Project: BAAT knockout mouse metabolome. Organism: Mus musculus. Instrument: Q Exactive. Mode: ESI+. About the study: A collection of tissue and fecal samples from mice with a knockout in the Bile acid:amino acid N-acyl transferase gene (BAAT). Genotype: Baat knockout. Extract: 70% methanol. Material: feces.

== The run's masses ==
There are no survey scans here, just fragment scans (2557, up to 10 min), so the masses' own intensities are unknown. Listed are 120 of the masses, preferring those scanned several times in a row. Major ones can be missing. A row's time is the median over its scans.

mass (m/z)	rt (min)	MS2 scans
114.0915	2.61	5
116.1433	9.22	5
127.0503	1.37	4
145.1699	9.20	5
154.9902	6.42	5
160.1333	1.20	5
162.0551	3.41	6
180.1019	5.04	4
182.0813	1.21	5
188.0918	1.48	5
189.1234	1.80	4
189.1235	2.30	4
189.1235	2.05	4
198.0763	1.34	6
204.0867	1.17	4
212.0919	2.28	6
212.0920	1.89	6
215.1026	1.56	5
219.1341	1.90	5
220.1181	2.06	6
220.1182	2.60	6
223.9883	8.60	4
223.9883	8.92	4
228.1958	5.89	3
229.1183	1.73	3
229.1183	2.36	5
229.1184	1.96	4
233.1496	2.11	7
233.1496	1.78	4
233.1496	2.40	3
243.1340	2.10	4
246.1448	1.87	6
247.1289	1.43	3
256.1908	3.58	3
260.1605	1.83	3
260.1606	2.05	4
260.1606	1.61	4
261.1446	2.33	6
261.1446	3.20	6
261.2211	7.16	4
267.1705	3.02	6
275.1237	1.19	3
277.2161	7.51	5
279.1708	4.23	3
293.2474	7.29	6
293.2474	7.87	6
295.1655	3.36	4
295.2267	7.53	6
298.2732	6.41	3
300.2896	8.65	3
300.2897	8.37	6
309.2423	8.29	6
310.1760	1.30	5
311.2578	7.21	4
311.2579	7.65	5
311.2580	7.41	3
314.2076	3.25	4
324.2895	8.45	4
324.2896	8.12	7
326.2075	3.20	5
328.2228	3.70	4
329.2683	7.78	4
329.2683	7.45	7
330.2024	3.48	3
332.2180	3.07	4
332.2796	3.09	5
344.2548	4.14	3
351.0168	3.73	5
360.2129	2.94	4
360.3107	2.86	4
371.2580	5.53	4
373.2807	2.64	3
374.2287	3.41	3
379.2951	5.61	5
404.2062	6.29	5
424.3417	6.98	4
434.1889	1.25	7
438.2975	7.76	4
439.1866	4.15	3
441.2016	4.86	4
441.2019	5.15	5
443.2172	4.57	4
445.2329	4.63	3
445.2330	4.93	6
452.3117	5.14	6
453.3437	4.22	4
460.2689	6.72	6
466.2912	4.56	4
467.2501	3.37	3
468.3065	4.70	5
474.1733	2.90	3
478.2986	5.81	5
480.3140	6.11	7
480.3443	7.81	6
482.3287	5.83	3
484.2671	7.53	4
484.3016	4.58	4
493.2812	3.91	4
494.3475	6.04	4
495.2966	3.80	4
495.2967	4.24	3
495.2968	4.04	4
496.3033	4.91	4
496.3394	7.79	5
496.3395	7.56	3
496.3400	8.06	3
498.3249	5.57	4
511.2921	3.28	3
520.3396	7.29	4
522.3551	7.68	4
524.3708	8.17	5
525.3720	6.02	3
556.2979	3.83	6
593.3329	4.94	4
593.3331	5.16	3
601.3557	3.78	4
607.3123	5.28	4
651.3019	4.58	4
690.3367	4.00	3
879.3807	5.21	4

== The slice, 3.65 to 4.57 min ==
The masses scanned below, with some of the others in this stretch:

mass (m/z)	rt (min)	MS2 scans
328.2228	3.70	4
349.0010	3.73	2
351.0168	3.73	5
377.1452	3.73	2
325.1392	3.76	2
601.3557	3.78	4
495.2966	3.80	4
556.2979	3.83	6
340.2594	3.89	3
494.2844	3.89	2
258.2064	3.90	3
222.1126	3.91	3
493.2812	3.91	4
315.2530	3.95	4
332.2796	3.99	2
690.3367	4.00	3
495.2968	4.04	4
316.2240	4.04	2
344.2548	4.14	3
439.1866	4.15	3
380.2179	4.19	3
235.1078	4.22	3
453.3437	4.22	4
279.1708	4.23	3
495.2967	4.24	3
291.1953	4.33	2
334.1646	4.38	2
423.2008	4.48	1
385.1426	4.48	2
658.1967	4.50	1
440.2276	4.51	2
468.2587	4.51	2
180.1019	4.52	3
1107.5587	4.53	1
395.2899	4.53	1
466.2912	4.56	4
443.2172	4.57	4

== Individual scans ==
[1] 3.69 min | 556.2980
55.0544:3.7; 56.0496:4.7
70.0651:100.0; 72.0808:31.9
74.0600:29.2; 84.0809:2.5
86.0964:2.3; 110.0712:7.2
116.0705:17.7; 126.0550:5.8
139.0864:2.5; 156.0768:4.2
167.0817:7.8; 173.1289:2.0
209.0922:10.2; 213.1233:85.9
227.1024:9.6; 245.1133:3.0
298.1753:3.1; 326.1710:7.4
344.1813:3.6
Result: Likely formula C25H41N5O9 ([M+H]+, ion C25H42N5O9+). Likely class: Polypeptides.
Structure candidates for C25H41N5O9 [M+H]+, most likely first:
  CC(=O)NC(C(=O)NC(C(=O)NC(C(=O)N1CCCC1C(=O)N1CCCC1C(=O)O)C(C)C)C(C)O)C(C)O (in silico) 20%
  something else 80%
Peaks:
  326.1710: C15H24N3O5+
  227.1024: C10H15N2O4+
  213.1233: C10H17N2O3+
  209.0922: C10H13N2O3+
  167.0817: C8H11N2O2+
  156.0768: C6H10N3O2+
  126.0550: C6H8NO2+
  116.0705: C5H10NO2+
  110.0712: C5H8N3+
  74.0600: C3H8NO+
  72.0808: C4H10N+
  70.0651: C4H8N+
  56.0496: C3H6N+

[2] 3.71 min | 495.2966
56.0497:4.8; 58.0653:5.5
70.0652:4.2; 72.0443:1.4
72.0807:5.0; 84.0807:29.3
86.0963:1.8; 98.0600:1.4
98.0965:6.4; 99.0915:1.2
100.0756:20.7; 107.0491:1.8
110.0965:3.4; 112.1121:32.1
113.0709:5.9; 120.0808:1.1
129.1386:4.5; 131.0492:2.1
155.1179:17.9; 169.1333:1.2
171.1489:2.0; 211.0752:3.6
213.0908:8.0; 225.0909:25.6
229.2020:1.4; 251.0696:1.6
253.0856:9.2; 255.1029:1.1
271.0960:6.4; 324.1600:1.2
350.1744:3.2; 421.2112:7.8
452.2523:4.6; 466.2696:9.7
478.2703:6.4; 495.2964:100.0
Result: Likely formula C28H38N4O4 ([M+H]+, ion C28H39N4O4+). Likely class: Macrolactams.
Structure candidates for C28H38N4O4 [M+H]+, most likely first:
  O=C1CC2NCCCNCCCCN(CCCN1)C(=O)CCc1ccc(O)c(c1)Oc1ccc2cc1 (in silico) 17%
  O=C1CC2NCCCNCCCCN(CCCN1)C(=O)C(Cc1ccc(O)cc1)c1cc2ccc1O (in silico) 3%
  something else 80%
Peaks:
  495.2964: C28H39N4O4+ (precursor)
  478.2703: C28H36N3O4+ loss of NH3
  466.2696: C27H36N3O4+ loss of CH3N
  452.2523: C26H34N3O4+ loss of C2H5N
  421.2112: C25H29N2O4+ loss of C3H10N2
  350.1744: C22H24NO3+ loss of C6H15N3O
  271.0960: C16H15O4+
  253.0856: C16H13O3+
  251.0696: C16H11O3+
  229.2020: C11H25N4O+
  225.0909: C15H13O2+
  213.0908: C14H13O2+
  211.0752: C14H11O2+
  171.1489: C9H19N2O+
  155.1179: C8H15N2O+
  131.0492: C9H7O+
  129.1386: C7H17N2+
  113.0709: C5H9N2O+
  112.1121: C7H14N+
  110.0965: C7H12N+
  107.0491: C7H7O+
  100.0756: C5H10NO+
  98.0965: C6H12N+
  98.0600: C5H8NO+
  86.0963: C5H12N+
  84.0807: C5H10N+
  72.0807: C4H10N+
  72.0443: C3H6NO+
  70.0652: C4H8N+
  58.0653: C3H8N+
  56.0497: C3H6N+

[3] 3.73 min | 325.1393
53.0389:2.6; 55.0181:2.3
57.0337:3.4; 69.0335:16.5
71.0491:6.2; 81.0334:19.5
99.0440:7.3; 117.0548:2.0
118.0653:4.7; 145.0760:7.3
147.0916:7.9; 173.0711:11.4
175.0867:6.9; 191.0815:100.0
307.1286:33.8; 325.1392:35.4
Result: The ion is C15H21N2O6+. Likely class: Diazanaphthalenes.
Peaks:
  325.1392: C15H21N2O6+ (precursor)
  307.1286: C15H19N2O5+ loss of H2O
  191.0815: C10H11N2O2+ loss of C5H10O4
  175.0867: C10H11N2O+ loss of C5H10O5
  173.0711: C10H9N2O+ loss of C5H12O5
  147.0916: C9H11N2+ loss of C6H10O6
  145.0760: C9H9N2+ loss of C6H12O6
  118.0653: C8H8N+
  99.0440: C5H7O2+
  81.0334: C5H5O+
  71.0491: C4H7O+
  69.0335: C4H5O+

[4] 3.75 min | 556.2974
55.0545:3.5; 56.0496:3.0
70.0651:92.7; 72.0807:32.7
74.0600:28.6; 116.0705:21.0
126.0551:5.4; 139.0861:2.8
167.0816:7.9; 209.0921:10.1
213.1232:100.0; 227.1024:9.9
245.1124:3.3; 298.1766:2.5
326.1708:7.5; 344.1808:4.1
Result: Likely formula C25H41N5O9 ([M+H]+, ion C25H42N5O9+). Likely class: Polypeptides.
Structure candidates for C25H41N5O9 [M+H]+, most likely first:
  CC(=O)NC(C(=O)NC(C(=O)NC(C(=O)N1CCCC1C(=O)N1CCCC1C(=O)O)C(C)C)C(C)O)C(C)O (in silico) 20%
  something else 80%
Peaks:
  344.1808: C15H26N3O6+
  326.1708: C15H24N3O5+
  227.1024: C10H15N2O4+
  213.1232: C10H17N2O3+
  209.0921: C10H13N2O3+
  167.0816: C8H11N2O2+
  126.0551: C6H8NO2+
  116.0705: C5H10NO2+
  74.0600: C3H8NO+
  72.0807: C4H10N+
  70.0651: C4H8N+

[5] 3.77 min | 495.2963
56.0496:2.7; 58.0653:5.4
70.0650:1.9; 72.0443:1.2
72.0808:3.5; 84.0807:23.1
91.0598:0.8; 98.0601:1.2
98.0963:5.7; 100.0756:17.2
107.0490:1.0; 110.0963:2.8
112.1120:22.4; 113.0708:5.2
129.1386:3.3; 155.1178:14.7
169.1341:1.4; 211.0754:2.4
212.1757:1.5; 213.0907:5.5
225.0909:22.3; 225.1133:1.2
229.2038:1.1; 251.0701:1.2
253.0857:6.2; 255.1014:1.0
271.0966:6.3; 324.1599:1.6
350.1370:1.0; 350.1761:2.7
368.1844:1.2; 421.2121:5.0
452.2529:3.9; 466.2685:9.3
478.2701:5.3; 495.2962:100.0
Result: Likely formula C28H38N4O4 ([M+H]+, ion C28H39N4O4+).
Structure candidates for C28H38N4O4 [M+H]+, most likely first:
  O=C1CC2NCCCNCCCCN(CCCN1)C(=O)CCc1ccc(O)c(c1)Oc1ccc2cc1 (in silico) 17%
  O=C1CC2NCCCNCCCCN(CCCN1)C(=O)C(Cc1ccc(O)cc1)c1cc2ccc1O (in silico) 3%
  something else 80%
Peaks:
  495.2962: C28H39N4O4+ (precursor)
  478.2701: C28H36N3O4+ loss of NH3
  466.2685: C27H36N3O4+ loss of CH3N
  452.2529: C26H34N3O4+ loss of C2H5N
  421.2121: C25H29N2O4+ loss of C3H10N2
  368.1844: C22H26NO4+ loss of C6H13N3
  350.1761: C22H24NO3+ loss of C6H15N3O
  324.1599: C20H22NO3+ loss of C8H17N3O
  255.1014: C16H15O3+
  253.0857: C16H13O3+
  251.0701: C16H11O3+
  225.1133: C13H13N4+
  225.0909: C15H13O2+
  213.0907: C14H13O2+
  212.1757: C11H22N3O+
  211.0754: C14H11O2+
  169.1341: C9H17N2O+
  155.1178: C8H15N2O+
  129.1386: C7H17N2+
  113.0708: C5H9N2O+
  112.1120: C7H14N+
  110.0963: C7H12N+
  107.0490: C7H7O+
  100.0756: C5H10NO+
  98.0963: C6H12N+
  98.0601: C5H8NO+
  84.0807: C5H10N+
  72.0808: C4H10N+
  72.0443: C3H6NO+
  70.0650: C4H8N+
  58.0653: C3H8N+
  56.0496: C3H6N+

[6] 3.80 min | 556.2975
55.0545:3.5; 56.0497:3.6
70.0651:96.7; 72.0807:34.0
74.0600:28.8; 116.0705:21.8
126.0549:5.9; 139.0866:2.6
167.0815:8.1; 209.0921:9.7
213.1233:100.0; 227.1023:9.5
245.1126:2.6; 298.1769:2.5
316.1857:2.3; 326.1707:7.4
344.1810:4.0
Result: Likely formula C25H41N5O9 ([M+H]+, ion C25H42N5O9+). Likely class: Polypeptides.
Structure candidates for C25H41N5O9 [M+H]+, most likely first:
  CC(=O)NC(C(=O)NC(C(=O)NC(C(=O)N1CCCC1C(=O)N1CCCC1C(=O)O)C(C)C)C(C)O)C(C)O (in silico) 20%
  something else 80%
Peaks:
  344.1810: C15H26N3O6+
  326.1707: C15H24N3O5+
  227.1023: C10H15N2O4+
  213.1233: C10H17N2O3+
  209.0921: C10H13N2O3+
  167.0815: C8H11N2O2+
  126.0549: C6H8NO2+
  116.0705: C5H10NO2+
  74.0600: C3H8NO+
  72.0807: C4H10N+
  70.0651: C4H8N+

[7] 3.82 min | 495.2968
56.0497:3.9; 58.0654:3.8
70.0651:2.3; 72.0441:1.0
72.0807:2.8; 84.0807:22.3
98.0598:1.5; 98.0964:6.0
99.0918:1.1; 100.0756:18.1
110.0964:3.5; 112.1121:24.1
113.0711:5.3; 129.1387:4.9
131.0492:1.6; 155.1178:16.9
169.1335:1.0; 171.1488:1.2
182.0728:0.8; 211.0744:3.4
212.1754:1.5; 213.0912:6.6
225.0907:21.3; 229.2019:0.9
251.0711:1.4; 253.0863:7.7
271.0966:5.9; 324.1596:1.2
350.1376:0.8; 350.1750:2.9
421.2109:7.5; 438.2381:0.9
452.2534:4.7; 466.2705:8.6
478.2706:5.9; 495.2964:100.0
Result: Likely formula C28H38N4O4 ([M+H]+, ion C28H39N4O4+).
Structure candidates for C28H38N4O4 [M+H]+, most likely first:
  O=C1CC2NCCCNCCCCN(CCCN1)C(=O)CCc1ccc(O)c(c1)Oc1ccc2cc1 (in silico) 17%
  O=C1CC2NCCCNCCCCN(CCCN1)C(=O)C(Cc1ccc(O)cc1)c1cc2ccc1O (in silico) 3%
  something else 80%
Peaks:
  495.2964: C28H39N4O4+ (precursor)
  478.2706: C28H36N3O4+ loss of NH3
  466.2705: C27H36N3O4+ loss of CH3N
  452.2534: C26H34N3O4+ loss of C2H5N
  421.2109: C25H29N2O4+ loss of C3H10N2
  350.1750: C22H24NO3+ loss of C6H15N3O
  324.1596: C20H22NO3+ loss of C8H17N3O
  253.0863: C16H13O3+
  251.0711: C16H11O3+
  225.0907: C15H13O2+
  213.0912: C14H13O2+
  212.1754: C11H22N3O+
  211.0744: C14H11O2+
  171.1488: C9H19N2O+
  169.1335: C9H17N2O+
  155.1178: C8H15N2O+
  131.0492: C9H7O+
  129.1387: C7H17N2+
  113.0711: C5H9N2O+
  112.1121: C7H14N+
  110.0964: C7H12N+
  100.0756: C5H10NO+
  99.0918: C5H11N2+
  98.0964: C6H12N+
  98.0598: C5H8NO+
  84.0807: C5H10N+
  72.0807: C4H10N+
  70.0651: C4H8N+
  58.0654: C3H8N+
  56.0497: C3H6N+

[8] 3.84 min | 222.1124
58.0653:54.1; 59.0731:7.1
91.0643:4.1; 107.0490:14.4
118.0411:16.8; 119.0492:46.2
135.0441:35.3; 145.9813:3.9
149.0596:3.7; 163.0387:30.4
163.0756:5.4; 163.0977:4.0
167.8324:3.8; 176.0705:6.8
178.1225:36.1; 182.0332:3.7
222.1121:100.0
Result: The ion is C12H16NO3+.
Peaks:
  222.1121: C12H16NO3+ (precursor)
  178.1225: C11H16NO+ loss of CO2
  176.0705: C10H10NO2+ loss of C2H6O
  163.0756: C10H11O2+ loss of C2H5NO
  163.0387: C9H7O3+ loss of C3H9N
  149.0596: C9H9O2+ loss of C3H7NO
  135.0441: C8H7O2+ loss of C4H9NO
  119.0492: C8H7O+ loss of C4H9NO2
  118.0411: C8H6O+•
  107.0490: C7H7O+ loss of C5H9NO2
  58.0653: C3H8N+ loss of C9H8O3

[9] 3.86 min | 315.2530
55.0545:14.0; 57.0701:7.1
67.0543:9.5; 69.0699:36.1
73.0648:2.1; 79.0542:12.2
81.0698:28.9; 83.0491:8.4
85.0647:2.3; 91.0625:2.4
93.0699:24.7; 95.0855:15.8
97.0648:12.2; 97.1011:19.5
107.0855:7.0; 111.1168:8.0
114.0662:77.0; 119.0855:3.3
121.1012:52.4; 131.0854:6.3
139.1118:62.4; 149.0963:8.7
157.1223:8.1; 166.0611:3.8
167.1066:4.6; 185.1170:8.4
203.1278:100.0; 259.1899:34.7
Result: Putatively Dibutyl sebacate (C18H34O4, [M+H]+): CCCCOC(=O)CCCCCCCCC(=O)OCCCC. Class: Fatty Acyls.
Peaks:
  259.1899: C14H27O4+ loss of C4H8
  203.1278: C10H19O4+ loss of C8H16
  185.1170: C10H17O3+ loss of C8H18O
  167.1066: C10H15O2+
  157.1223: C9H17O2+ loss of C9H18O2
  149.0963: C10H13O+
  139.1118: C9H15O+ loss of C9H20O3
  131.0854: C10H11+
  121.1012: C9H13+
  119.0855: C9H11+
  111.1168: C8H15+
  107.0855: C8H11+
  97.1011: C7H13+
  97.0648: C6H9O+
  95.0855: C7H11+
  93.0699: C7H9+
  83.0491: C5H7O+
  81.0698: C6H9+
  79.0542: C6H7+
  73.0648: C4H9O+
  69.0699: C5H9+
  67.0543: C5H7+
  57.0701: C4H9+
  55.0545: C4H7+

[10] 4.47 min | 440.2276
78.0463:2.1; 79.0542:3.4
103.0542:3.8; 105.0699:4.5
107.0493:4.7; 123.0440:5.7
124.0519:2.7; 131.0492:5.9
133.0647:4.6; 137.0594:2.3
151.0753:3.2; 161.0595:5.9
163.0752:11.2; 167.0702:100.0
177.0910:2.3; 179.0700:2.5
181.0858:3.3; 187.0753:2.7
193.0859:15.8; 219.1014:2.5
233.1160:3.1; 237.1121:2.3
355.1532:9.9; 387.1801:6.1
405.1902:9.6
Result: [M+NH4]+ of C22H30O8; best candidate, uncertain: 5,5'-Dimethoxysecoisolariciresinol, COc1cc(CC(CO)C(CO)Cc2cc(OC)c(O)c(OC)c2)cc(OC)c1O. Likely class: Dibenzylbutane lignans.
Structure candidates for C22H30O8 [M+NH4]+, most likely first:
  5,5'-Dimethoxysecoisolariciresinol, COc1cc(CC(CO)C(CO)Cc2cc(OC)c(O)c(OC)c2)cc(OC)c1O 53%
  something else 47%
Peaks:
  405.1902: C22H29O7+ loss of H2O + NH3
  387.1801: C22H27O6+ loss of 2 H2O + NH3
  355.1532: C21H23O5+
  193.0859: C11H13O3+
  167.0702: C9H11O3+
  163.0752: C10H11O2+
  161.0595: C10H9O2+
  133.0647: C9H9O+
  131.0492: C9H7O+
  123.0440: C7H7O2+
  107.0493: C7H7O+
  105.0699: C8H9+

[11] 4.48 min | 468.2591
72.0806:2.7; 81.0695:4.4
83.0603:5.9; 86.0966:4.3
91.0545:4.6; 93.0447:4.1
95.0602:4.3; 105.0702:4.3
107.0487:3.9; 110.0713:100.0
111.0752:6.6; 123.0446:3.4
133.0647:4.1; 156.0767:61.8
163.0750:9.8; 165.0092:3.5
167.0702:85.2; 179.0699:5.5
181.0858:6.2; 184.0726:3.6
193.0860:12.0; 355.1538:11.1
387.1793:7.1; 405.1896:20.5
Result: Fragments with one fitting formula: 156.0767 C6H10N3O2+, 110.0713 C5H8N3+, 83.0603 C4H7N2+. Possible markers: 110.0713 (histidine immonium). No confident formula. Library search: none.

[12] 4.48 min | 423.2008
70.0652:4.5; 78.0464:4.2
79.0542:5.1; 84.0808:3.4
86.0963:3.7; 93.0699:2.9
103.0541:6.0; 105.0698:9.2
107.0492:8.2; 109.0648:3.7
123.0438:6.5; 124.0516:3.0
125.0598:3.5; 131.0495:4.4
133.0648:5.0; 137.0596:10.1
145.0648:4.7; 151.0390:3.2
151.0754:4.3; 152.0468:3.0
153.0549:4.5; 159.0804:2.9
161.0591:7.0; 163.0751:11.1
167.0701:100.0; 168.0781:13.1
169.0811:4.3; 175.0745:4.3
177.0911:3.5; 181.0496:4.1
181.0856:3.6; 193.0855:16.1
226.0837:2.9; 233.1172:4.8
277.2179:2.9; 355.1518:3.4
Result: Appears at about the same time as scan 10, and together they fit one molecule, C22H30O8, as [M+NH4]+ there and [M+H]+ here. [M+H]+ of C22H30O8; best candidate, uncertain: 5,5'-Dimethoxysecoisolariciresinol, COc1cc(CC(CO)C(CO)Cc2cc(OC)c(O)c(OC)c2)cc(OC)c1O. Likely class: Dibenzylbutane lignans.
Structure candidates for C22H30O8 [M+H]+, most likely first:
  5,5'-Dimethoxysecoisolariciresinol, COc1cc(CC(CO)C(CO)Cc2cc(OC)c(O)c(OC)c2)cc(OC)c1O 52%
  COc1cc(CC(O)C(O)CC(O)CCc2cc(OC)c(O)c(OC)c2)ccc1O 4%
  something else 44%
Peaks:
  233.1172: C14H17O3+ loss of C8H14O5
  193.0855: C11H13O3+
  181.0496: C9H9O4+
  175.0745: C11H11O2+
  168.0781: C9H12O3+•
  167.0701: C9H11O3+
  163.0751: C10H11O2+
  161.0591: C10H9O2+
  153.0549: C8H9O3+
  151.0754: C9H11O2+
  145.0648: C10H9O+
  137.0596: C8H9O2+
  133.0648: C9H9O+
  131.0495: C9H7O+
  123.0438: C7H7O2+
  107.0492: C7H7O+
  105.0698: C8H9+
  103.0541: C8H7+
  79.0542: C6H7+

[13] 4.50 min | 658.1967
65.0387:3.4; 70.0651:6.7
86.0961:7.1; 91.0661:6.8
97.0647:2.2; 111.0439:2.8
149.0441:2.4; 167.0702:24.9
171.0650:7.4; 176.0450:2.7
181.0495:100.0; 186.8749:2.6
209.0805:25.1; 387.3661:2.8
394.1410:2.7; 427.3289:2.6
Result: Best ion formula, uncertain: C28H36NO17+.
Peaks:
  209.0805: C11H13O4+
  181.0495: C9H9O4+
  171.0650: C8H11O4+
  167.0702: C9H11O3+
  86.0961: C5H12N+
  70.0651: C4H8N+

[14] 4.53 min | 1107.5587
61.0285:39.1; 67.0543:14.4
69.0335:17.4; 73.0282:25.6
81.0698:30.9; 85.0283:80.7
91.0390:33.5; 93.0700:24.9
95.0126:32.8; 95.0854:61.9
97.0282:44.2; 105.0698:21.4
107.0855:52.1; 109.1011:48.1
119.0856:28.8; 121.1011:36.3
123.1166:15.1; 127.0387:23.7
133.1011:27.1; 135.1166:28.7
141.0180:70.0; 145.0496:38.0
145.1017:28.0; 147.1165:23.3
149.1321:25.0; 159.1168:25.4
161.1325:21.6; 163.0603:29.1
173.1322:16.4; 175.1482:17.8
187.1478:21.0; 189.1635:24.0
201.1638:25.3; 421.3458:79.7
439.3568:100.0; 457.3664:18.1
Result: [M+H]+ of C53H86O24; a weak lead is CC1(C)CC2C3=CCC4C5(C)CCC(OC6OC(C(=O)O)C(O)C(O)C6OC6OC(CO)C(O)C(O)C6OC6OC(CO)C(O)C(O)C6O)C(C)(CO)C5CCC4(C)C3(C)CCC2(C)C(OC2OCC(O)C(O)C2O)C1O or something close to it. Likely class: Prenol lipids.
Peaks:
  457.3664: C30H49O3+
  439.3568: C30H47O2+
  421.3458: C30H45O+
  201.1638: C15H21+
  189.1635: C14H21+
  187.1478: C14H19+
  175.1482: C13H19+
  173.1322: C13H17+
  163.0603: C6H11O5+
  161.1325: C12H17+
  159.1168: C12H15+
  149.1321: C11H17+
  147.1165: C11H15+
  145.1017: C11H13+
  145.0496: C6H9O4+
  141.0180: C6H5O4+
  135.1166: C10H15+
  133.1011: C10H13+
  127.0387: C6H7O3+
  123.1166: C9H15+
  121.1011: C9H13+
  119.0856: C9H11+
  109.1011: C8H13+
  107.0855: C8H11+
  105.0698: C8H9+
  97.0282: C5H5O2+
  95.0854: C7H11+
  95.0126: C5H3O2+
  93.0700: C7H9+
  91.0390: C3H7O3+
  85.0283: C4H5O2+
  81.0698: C6H9+
  73.0282: C3H5O2+
  69.0335: C4H5O+
  67.0543: C5H7+
  61.0285: C2H5O2+

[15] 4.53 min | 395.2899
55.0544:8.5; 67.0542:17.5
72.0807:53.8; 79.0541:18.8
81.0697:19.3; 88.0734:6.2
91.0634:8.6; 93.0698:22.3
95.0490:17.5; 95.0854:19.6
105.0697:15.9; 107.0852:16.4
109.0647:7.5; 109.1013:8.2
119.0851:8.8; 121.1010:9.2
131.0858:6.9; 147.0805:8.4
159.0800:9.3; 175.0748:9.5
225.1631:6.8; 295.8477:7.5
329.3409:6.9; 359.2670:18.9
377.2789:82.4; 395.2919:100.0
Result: Best ion formula, uncertain: C22H39N2O4+. This scan alone may not settle the call.
Peaks:
  395.2919: C22H39N2O4+ (precursor)
  377.2789: C22H37N2O3+ loss of H2O
  175.0748: C11H11O2+
  159.0800: C11H11O+
  147.0805: C10H11O+
  131.0858: C10H11+
  121.1010: C9H13+
  119.0851: C9H11+
  109.1013: C8H13+
  109.0647: C7H9O+
  107.0852: C8H11+
  105.0697: C8H9+
  95.0854: C7H11+
  95.0490: C6H7O+
  93.0698: C7H9+
  81.0697: C6H9+
  79.0541: C6H7+
  72.0807: C4H10N+
  67.0542: C5H7+
  55.0544: C4H7+

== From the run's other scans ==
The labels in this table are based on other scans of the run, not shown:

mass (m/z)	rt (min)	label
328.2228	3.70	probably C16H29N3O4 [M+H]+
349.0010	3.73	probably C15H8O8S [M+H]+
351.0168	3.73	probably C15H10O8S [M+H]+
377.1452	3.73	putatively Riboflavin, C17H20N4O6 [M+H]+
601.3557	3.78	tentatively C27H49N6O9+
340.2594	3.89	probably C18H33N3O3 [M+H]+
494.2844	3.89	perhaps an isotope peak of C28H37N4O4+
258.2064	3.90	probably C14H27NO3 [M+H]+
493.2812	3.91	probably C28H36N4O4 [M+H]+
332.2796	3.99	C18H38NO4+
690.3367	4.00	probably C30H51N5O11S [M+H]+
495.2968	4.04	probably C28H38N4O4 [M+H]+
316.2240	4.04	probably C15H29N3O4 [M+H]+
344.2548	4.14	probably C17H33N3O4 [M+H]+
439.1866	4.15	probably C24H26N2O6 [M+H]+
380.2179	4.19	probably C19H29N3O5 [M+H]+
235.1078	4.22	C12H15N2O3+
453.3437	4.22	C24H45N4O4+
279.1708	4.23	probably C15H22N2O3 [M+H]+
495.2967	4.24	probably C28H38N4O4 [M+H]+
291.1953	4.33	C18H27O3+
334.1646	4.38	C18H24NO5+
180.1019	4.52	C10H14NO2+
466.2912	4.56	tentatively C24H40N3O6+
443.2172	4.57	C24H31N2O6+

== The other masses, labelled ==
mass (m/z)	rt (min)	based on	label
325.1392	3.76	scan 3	C15H21N2O6+
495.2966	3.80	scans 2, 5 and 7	probably C28H38N4O4 [M+H]+
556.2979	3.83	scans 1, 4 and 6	probably C25H41N5O9 [M+H]+
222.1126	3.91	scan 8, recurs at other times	C12H16NO3+ (perhaps background, or a peak's tail)
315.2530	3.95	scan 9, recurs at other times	putatively Dibutyl sebacate, C18H34O4 [M+H]+, usually a lab contaminant (perhaps background, or a peak's tail)
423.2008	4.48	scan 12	tentatively 5,5'-Dimethoxysecoisolariciresinol, C22H30O8 [M+H]+
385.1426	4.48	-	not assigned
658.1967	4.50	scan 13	tentatively C28H36NO17+
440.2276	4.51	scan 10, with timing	probably [M+NH4]+ of the molecule that gives 423.2008 (tentatively 5,5'-Dimethoxysecoisolariciresinol)
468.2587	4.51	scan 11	not assigned
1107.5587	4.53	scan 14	tentatively CC1(C)CC2C3=CCC4C5(C)CCC(OC6OC(C(=O)O)C(O)C(O)C6OC6OC(CO)C(O)C(O)C6OC6OC(CO)C(O)C(O)C6O)C(C)(CO)C5CCC4(C)C3(C)CCC2(C)C(OC2OCC(O)C(O)C2O)C1O or an isomer, C53H86O24 [M+H]+
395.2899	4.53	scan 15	tentatively C22H39N2O4+

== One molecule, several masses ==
- At 4.48 min, 2 masses probably come from one molecule, tentatively 5,5'-Dimethoxysecoisolariciresinol (C22H30O8): 423.2008 [M+H]+ and 440.2276 [M+NH4]+.